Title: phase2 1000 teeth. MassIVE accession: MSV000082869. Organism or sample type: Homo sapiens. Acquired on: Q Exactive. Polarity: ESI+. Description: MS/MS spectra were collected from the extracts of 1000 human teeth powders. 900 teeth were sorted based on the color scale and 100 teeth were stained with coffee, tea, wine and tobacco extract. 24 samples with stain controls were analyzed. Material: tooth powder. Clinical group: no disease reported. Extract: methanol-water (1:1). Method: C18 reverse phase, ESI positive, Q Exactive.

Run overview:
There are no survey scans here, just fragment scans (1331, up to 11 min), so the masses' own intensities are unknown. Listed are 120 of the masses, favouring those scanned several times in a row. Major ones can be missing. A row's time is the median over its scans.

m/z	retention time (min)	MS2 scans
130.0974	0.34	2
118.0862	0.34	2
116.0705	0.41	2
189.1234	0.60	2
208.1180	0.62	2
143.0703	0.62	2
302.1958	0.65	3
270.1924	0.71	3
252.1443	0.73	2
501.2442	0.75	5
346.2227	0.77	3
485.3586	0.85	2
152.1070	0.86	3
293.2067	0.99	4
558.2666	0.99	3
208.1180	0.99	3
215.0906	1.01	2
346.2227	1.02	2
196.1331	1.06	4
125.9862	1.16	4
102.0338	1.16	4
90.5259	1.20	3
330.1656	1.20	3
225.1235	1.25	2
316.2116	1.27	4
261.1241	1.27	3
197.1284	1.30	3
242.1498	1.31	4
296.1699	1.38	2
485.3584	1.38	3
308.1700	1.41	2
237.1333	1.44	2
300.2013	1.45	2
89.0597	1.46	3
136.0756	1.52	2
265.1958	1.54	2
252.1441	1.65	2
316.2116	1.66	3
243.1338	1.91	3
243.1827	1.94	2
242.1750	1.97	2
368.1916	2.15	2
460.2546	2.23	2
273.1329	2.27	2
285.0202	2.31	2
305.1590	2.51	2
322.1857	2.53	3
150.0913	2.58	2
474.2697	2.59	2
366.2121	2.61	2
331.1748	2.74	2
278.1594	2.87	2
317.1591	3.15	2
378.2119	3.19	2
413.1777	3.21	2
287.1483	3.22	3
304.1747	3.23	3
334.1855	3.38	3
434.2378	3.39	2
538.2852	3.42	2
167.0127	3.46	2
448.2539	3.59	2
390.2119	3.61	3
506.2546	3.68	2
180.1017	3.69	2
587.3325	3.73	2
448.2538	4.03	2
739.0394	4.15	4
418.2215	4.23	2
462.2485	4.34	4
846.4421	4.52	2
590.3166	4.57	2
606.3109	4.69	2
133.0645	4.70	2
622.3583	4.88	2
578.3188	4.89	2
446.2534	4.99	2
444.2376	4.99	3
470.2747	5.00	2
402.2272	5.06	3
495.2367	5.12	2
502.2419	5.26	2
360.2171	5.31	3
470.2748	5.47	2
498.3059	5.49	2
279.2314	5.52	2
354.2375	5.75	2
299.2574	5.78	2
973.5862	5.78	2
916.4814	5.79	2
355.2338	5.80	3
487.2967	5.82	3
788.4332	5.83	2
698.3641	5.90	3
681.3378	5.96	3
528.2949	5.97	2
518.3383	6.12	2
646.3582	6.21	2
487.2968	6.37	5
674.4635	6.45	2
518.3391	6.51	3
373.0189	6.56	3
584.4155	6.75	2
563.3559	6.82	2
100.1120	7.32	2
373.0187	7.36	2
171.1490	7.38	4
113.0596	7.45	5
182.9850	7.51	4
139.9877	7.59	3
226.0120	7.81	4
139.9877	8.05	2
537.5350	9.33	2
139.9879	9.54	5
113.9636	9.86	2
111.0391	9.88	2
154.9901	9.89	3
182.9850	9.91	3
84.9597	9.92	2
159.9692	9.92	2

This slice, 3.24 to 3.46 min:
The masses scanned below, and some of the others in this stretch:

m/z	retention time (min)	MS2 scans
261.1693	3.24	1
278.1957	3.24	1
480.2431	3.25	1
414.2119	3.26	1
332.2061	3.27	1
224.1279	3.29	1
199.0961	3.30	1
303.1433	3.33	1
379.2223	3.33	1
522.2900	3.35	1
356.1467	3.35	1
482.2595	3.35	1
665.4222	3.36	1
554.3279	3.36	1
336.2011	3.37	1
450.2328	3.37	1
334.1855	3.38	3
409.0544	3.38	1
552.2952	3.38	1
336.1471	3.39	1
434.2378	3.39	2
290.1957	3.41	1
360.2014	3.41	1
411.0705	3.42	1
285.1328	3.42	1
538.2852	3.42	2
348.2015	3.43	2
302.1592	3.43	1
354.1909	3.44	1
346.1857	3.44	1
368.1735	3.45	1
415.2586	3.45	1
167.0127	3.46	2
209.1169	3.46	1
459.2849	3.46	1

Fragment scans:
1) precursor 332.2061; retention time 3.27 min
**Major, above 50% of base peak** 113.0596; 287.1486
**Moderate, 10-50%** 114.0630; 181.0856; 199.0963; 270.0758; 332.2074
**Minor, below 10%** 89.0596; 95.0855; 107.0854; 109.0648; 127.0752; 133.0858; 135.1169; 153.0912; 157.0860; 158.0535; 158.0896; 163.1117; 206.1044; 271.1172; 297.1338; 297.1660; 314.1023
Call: Best ion formula, uncertain: C16H30NO6+. (p = 0.60).
Assigned peaks:
- 89.0596 C4H9O2+
- 113.0596 C6H9O2+
- 135.1169 C10H15+ (loss of C6H15NO6)
- 157.0860 C8H13O3+ (loss of C8H17NO3)
- 181.0856 C10H13O3+
- 199.0963 C10H15O4+ (loss of C6H15NO2)
- 287.1486 C14H23O6+ (loss of C2H7N)
- 332.2074 C16H30NO6+ precursor

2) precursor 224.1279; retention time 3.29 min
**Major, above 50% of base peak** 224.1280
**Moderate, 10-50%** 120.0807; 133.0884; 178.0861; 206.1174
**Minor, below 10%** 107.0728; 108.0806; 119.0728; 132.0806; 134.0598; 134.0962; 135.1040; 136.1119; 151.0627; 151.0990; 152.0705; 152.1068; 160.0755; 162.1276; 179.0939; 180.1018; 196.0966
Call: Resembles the [M+H]+ spectrum of 2-(N-Ethyl-m-toluidino)ethanol (CCN(CCO)c1cccc(C)c1, m/z 180.1383); the precursor differs by +CO2. So [M+H]+ of C12H17NO3. The link is tentative.
Assigned peaks:
- 108.0806 C7H10N+ (loss of C5H8O3)
- 120.0807 C8H10N+ (loss of C4H8O3)
- 132.0806 C9H10N+ (loss of C3H8O3)
- 134.0962 C9H12N+ (loss of C3H6O3)
- 136.1119 C9H14N+ (loss of C3H4O3)
- 151.0990 C9H13NO+•
- 152.0705 C8H10NO2+ (loss of C4H8O)
- 152.1068 C9H14NO+ (loss of C3H4O2)
- 162.1276 C11H16N+ (loss of CH2O3)
- 178.0861 C10H12NO2+ (loss of C2H6O)
- 179.0939 C10H13NO2+•
- 180.1018 C10H14NO2+ (loss of C2H4O)
- 196.0966 C10H14NO3+ (loss of C2H4)
- 206.1174 C12H16NO2+ (loss of H2O)
- 224.1280 C12H18NO3+ precursor

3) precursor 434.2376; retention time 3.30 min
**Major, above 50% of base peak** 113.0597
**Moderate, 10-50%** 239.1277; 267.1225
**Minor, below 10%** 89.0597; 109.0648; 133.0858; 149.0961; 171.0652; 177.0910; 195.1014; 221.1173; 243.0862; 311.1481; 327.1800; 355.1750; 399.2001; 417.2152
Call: Likely formula C20H32O9 ([M+NH4]+, ion C20H36NO9+). This scan alone may not settle the call. (p = 0.83).
Assigned peaks:
- 89.0597 C4H9O2+
- 113.0597 C6H9O2+
- 133.0858 C6H13O3+
- 149.0961 C10H13O+
- 177.0910 C11H13O2+
- 239.1277 C13H19O4+ (loss of C7H17NO5)
- 243.0862 C11H15O6+ (loss of C9H21NO3)
- 327.1800 C17H27O6+ (loss of C3H9NO3)
- 355.1750 C18H27O7+

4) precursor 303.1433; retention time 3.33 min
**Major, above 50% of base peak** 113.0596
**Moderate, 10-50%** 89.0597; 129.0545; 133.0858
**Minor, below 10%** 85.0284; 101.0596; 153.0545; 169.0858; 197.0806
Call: Likely formula C14H22O7 ([M+H]+, ion C14H23O7+). (p = 0.84).
Assigned peaks:
- 89.0597 C4H9O2+
- 101.0596 C5H9O2+
- 113.0596 C6H9O2+ (loss of C8H14O5)
- 129.0545 C6H9O3+ (loss of C8H14O4)
- 133.0858 C6H13O3+ (loss of C8H10O4)
- 153.0545 C8H9O3+ (loss of C6H14O4)
- 169.0858 C9H13O3+ (loss of C5H10O4)
- 197.0806 C10H13O4+ (loss of C4H10O3)

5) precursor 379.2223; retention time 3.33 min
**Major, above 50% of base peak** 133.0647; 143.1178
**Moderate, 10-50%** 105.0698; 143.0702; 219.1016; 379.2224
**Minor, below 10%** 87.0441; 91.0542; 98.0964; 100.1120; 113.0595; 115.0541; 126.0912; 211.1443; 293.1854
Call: Likely formula C20H30N2O5 ([M+H]+, ion C20H31N2O5+). (p = 0.84).
Chance of each structure for C20H30N2O5 [M+H]+:
- C=C(C)C(=O)OCC(COc1ccccc1)OC(=O)NCCCCCCN (in silico): 0.15
- not listed: 0.85
Assigned peaks:
- 105.0698 C8H9+
- 133.0647 C9H9O+
- 143.0702 C7H11O3+
- 143.1178 C7H15N2O+
- 219.1016 C13H15O3+ (loss of C7H16N2O2)
- 293.1854 C16H25N2O3+ (loss of C4H6O2)
- 379.2224 C20H31N2O5+ precursor

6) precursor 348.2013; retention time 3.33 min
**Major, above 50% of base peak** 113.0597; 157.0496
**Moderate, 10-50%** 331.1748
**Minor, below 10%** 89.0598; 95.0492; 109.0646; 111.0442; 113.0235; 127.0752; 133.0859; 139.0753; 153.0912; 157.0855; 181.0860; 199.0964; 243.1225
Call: Likely formula C16H26O7 ([M+NH4]+, ion C16H30NO7+). (p = 0.95).
Assigned peaks:
- 89.0598 C4H9O2+
- 111.0442 C6H7O2+
- 113.0597 C6H9O2+
- 133.0859 C6H13O3+
- 139.0753 C8H11O2+
- 157.0496 C7H9O4+ (loss of C9H21NO3)
- 157.0855 C8H13O3+ (loss of C8H17NO4)
- 181.0860 C10H13O3+
- 199.0964 C10H15O4+ (loss of C6H15NO3)
- 331.1748 C16H27O7+ (loss of NH3)

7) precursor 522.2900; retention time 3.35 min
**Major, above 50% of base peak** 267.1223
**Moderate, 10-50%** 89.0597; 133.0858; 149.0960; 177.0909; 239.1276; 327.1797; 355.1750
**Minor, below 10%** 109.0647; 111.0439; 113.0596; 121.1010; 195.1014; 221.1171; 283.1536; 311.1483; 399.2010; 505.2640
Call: Likely formula C24H40O11 ([M+NH4]+, ion C24H44NO11+). (p = 0.85).
Assigned peaks:
- 89.0597 C4H9O2+
- 109.0647 C7H9O+
- 113.0596 C6H9O2+
- 133.0858 C6H13O3+
- 149.0960 C10H13O+
- 177.0909 C11H13O2+
- 221.1171 C13H17O3+
- 239.1276 C13H19O4+
- 267.1223 C14H19O5+
- 327.1797 C17H27O6+ (loss of C7H17NO5)

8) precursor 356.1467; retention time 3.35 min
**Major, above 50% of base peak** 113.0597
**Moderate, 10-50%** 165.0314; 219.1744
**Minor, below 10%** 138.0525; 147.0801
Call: Best ion formula, uncertain: C15H27KNO6+. Another ion of the same compound would help confirm this. (p = 0.59).
Assigned peaks:
- 113.0597 C6H9O2+
- 165.0314 C7H10KO2+ (loss of C8H17NO4)

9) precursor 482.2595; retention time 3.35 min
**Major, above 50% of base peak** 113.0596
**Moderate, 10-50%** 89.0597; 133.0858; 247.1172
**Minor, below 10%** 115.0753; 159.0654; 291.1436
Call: Best ion formula, uncertain: C21H40NO11+. This spectrum alone may not be enough to confirm it. (p = 0.60).
Assigned peaks:
- 89.0597 C4H9O2+
- 113.0596 C6H9O2+
- 133.0858 C6H13O3+
- 159.0654 C7H11O4+
- 247.1172 C11H19O6+

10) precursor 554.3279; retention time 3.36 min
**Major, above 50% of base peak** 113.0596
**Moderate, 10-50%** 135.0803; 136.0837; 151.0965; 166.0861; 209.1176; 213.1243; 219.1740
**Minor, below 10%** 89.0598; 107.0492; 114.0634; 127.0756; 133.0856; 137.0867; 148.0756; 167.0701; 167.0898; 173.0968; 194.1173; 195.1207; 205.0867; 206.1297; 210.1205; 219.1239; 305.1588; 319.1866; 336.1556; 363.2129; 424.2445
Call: By mass alone: 135.0803 C9H11O+, 113.0596 C6H9O2+, 89.0598 C4H9O2+.

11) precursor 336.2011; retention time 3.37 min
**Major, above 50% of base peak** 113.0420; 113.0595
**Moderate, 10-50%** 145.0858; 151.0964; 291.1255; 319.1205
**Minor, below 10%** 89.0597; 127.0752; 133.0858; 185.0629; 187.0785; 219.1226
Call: Likely formula C15H26O7 ([M+NH4]+, ion C15H30NO7+). (p = 0.92).
Chance of each structure for C15H26O7 [M+NH4]+:
- C=C(C)C(=O)OCCOCCOCCOCCC(=O)OCC: 0.23
- not listed: 0.77
Assigned peaks:
- 89.0597 C4H9O2+
- 113.0595 C6H9O2+
- 133.0858 C6H13O3+
- 145.0858 C7H13O3+ (loss of C8H17NO4)
- 151.0964 C6H15O4+ (loss of C9H15NO3)
- 219.1226 C10H19O5+ (loss of C5H11NO2)

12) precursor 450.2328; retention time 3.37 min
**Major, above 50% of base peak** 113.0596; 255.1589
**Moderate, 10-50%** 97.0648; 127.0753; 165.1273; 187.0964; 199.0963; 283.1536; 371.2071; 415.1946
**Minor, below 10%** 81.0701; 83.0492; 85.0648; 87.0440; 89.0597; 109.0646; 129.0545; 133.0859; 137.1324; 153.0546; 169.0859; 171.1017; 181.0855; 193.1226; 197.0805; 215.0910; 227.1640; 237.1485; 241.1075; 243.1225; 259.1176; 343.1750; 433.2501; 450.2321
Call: Best ion formula, uncertain: C20H36NO10+. (p = 0.81).
Assigned peaks:
- 89.0597 C4H9O2+
- 97.0648 C6H9O+
- 109.0646 C7H9O+
- 113.0596 C6H9O2+
- 127.0753 C7H11O2+
- 129.0545 C6H9O3+
- 133.0859 C6H13O3+
- 137.1324 C10H17+
- 165.1273 C11H17O+
- 169.0859 C9H13O3+
- 187.0964 C9H15O4+
- 197.0805 C10H13O4+
- 199.0963 C10H15O4+
- 227.1640 C13H23O3+
- 243.1225 C12H19O5+
- 255.1589 C14H23O4+ (loss of C6H13NO6)
- 259.1176 C12H19O6+ (loss of C8H17NO4)
- 283.1536 C15H23O5+ (loss of C5H13NO5)
- 343.1750 C17H27O7+ (loss of C3H9NO3)
- 371.2071 C19H31O7+ (loss of CH5NO3)
- 415.1946 C20H31O9+ (loss of H2O + NH3)
- 450.2321 C20H36NO10+ precursor

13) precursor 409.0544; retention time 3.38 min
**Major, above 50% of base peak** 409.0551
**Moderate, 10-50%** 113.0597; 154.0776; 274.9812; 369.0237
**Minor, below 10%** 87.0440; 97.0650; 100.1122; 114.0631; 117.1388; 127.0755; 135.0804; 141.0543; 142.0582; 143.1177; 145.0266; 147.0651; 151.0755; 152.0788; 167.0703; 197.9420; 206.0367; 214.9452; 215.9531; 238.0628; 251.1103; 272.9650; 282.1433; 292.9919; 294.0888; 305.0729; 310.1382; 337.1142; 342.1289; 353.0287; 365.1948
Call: By mass alone: 143.1177 C7H15N2O+, 135.0804 C9H11O+, 113.0597 C6H9O2+, 100.1122 C6H14N+, 87.0440 C4H7O2+.

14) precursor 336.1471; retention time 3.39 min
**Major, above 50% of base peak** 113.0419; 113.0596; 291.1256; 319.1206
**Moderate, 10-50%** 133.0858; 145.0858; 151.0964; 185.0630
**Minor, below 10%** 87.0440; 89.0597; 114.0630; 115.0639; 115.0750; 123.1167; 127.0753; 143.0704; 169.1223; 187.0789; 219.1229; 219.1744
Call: Best ion formula, uncertain: C14H26NO6S+. (p = 0.84).
Assigned peaks:
- 89.0597 C4H9O2+
- 113.0419 C6H9S+
- 113.0596 C6H9O2+
- 115.0750 C6H11O2+
- 123.1167 C9H15+
- 127.0753 C7H11O2+
- 133.0858 C6H13O3+
- 145.0858 C7H13O3+ (loss of C7H13NO3S)
- 151.0964 C6H15O4+ (loss of C8H11NO2S)
- 185.0630 C9H13O2S+ (loss of C5H13NO4)
- 219.1229 C10H19O5+ (loss of C4H7NOS)
- 291.1256 C13H23O5S+ (loss of CH3NO)
- 319.1206 C14H23O6S+ (loss of NH3)

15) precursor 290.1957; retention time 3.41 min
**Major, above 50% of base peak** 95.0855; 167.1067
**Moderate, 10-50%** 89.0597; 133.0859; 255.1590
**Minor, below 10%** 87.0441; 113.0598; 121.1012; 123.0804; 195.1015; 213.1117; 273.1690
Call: Likely formula C14H24O5 ([M+NH4]+, ion C14H28NO5+). (p = 0.98).
Assigned peaks:
- 87.0441 C4H7O2+
- 89.0597 C4H9O2+
- 95.0855 C7H11+ (loss of C7H17NO5)
- 123.0804 C8H11O+
- 133.0859 C6H13O3+ (loss of C8H15NO2)
- 255.1590 C14H23O4+ (loss of H2O + NH3)

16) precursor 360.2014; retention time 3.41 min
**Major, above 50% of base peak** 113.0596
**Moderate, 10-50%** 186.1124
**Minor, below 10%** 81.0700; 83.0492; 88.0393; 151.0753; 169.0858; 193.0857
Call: Best ion formula, uncertain: C17H30NO7+. This scan alone may not settle the call. (p = 0.81).
Assigned peaks:
- 83.0492 C5H7O+
- 88.0393 C3H6NO2+
- 113.0596 C6H9O2+
- 151.0753 C9H11O2+
- 186.1124 C9H16NO3+ (loss of C8H14O4)

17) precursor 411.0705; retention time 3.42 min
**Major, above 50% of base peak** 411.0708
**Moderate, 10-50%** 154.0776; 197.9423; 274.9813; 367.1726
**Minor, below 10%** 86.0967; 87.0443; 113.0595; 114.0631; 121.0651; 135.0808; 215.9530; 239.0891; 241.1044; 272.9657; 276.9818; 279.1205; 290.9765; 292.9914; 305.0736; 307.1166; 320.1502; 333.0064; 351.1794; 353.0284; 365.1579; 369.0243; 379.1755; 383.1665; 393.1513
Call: Neutral losses: C3H6 to 369.0243. By mass alone: 113.0595 C6H9O2+, 86.0967 C5H12N+.

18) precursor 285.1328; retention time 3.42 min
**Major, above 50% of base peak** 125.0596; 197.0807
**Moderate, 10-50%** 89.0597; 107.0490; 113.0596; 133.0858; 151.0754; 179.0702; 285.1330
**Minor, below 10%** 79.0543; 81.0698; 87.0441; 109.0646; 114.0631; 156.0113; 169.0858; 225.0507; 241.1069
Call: Best ion formula, uncertain: C14H21O6+. (p = 0.79).
Assigned peaks:
- 89.0597 C4H9O2+ (loss of C10H12O4)
- 107.0490 C7H7O+ (loss of C7H14O5)
- 109.0646 C7H9O+ (loss of C7H12O5)
- 113.0596 C6H9O2+ (loss of C8H12O4)
- 125.0596 C7H9O2+ (loss of C7H12O4)
- 133.0858 C6H13O3+ (loss of C8H8O3)
- 151.0754 C9H11O2+ (loss of C5H10O4)
- 169.0858 C9H13O3+ (loss of C5H8O3)
- 179.0702 C10H11O3+ (loss of C4H10O3)
- 197.0807 C10H13O4+ (loss of C4H8O2)
- 285.1330 C14H21O6+ precursor

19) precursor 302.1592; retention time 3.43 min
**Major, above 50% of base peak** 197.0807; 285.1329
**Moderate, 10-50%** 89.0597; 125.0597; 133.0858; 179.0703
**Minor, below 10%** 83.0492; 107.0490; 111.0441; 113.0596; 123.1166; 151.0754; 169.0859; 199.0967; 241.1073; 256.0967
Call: Likely formula C14H20O6 ([M+NH4]+, ion C14H24NO6+). (p = 0.92).
Assigned peaks:
- 89.0597 C4H9O2+
- 113.0596 C6H9O2+ (loss of C8H15NO4)
- 125.0597 C7H9O2+ (loss of C7H15NO4)
- 133.0858 C6H13O3+ (loss of C8H11NO3)
- 151.0754 C9H11O2+ (loss of C5H13NO4)
- 169.0859 C9H13O3+ (loss of C5H11NO3)
- 197.0807 C10H13O4+ (loss of C4H11NO2)
- 285.1329 C14H21O6+ (loss of NH3)

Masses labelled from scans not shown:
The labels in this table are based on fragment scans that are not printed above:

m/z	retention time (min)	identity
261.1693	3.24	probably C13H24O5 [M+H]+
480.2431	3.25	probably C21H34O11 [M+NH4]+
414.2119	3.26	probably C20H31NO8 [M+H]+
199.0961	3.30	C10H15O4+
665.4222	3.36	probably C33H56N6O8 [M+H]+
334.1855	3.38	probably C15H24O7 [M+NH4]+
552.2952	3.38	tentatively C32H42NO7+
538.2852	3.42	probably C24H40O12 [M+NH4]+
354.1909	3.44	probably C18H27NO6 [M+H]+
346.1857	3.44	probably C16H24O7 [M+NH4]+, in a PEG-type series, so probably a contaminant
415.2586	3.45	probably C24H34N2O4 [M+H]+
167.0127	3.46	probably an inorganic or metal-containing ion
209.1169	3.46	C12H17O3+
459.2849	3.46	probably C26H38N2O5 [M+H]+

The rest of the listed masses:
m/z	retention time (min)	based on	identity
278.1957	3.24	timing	probably [M+NH4]+ of the molecule that gives 261.1693 (C13H24O5)
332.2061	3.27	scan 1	tentatively C16H30NO6+
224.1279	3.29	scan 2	probably C12H17NO3 [M+H]+
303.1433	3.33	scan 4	probably C14H22O7 [M+H]+
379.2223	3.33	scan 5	probably C20H30N2O5 [M+H]+
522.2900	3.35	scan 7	probably C24H40O11 [M+NH4]+
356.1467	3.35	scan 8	tentatively C15H27KNO6+
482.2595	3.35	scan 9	tentatively C21H40NO11+
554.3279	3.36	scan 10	not assigned
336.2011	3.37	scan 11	probably C15H26O7 [M+NH4]+
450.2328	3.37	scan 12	tentatively C20H36NO10+
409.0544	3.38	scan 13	not assigned
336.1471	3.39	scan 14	tentatively C14H26NO6S+
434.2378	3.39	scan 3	probably C20H32O9 [M+NH4]+, in a PEG-type series, so probably a contaminant
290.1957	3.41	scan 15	probably C14H24O5 [M+NH4]+
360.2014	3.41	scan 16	tentatively C17H30NO7+
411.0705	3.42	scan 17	not assigned
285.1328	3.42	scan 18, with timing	probably [M+H]+ of the molecule that gives 302.1592 (C14H20O6), in a PEG-type series, so probably a contaminant
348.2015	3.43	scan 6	probably C16H26O7 [M+NH4]+
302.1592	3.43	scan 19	probably C14H20O6 [M+NH4]+, in a PEG-type series, so probably a contaminant
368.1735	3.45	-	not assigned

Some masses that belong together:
- At 3.24 min, 2 masses probably come from one molecule, C13H24O5: 261.1693 [M+H]+ and 278.1957 [M+NH4]+.
- At 3.43 min, 2 masses probably come from one molecule, C14H20O6, in a PEG-type series, so probably a contaminant: 302.1592 [M+NH4]+ and 285.1328 [M+H]+.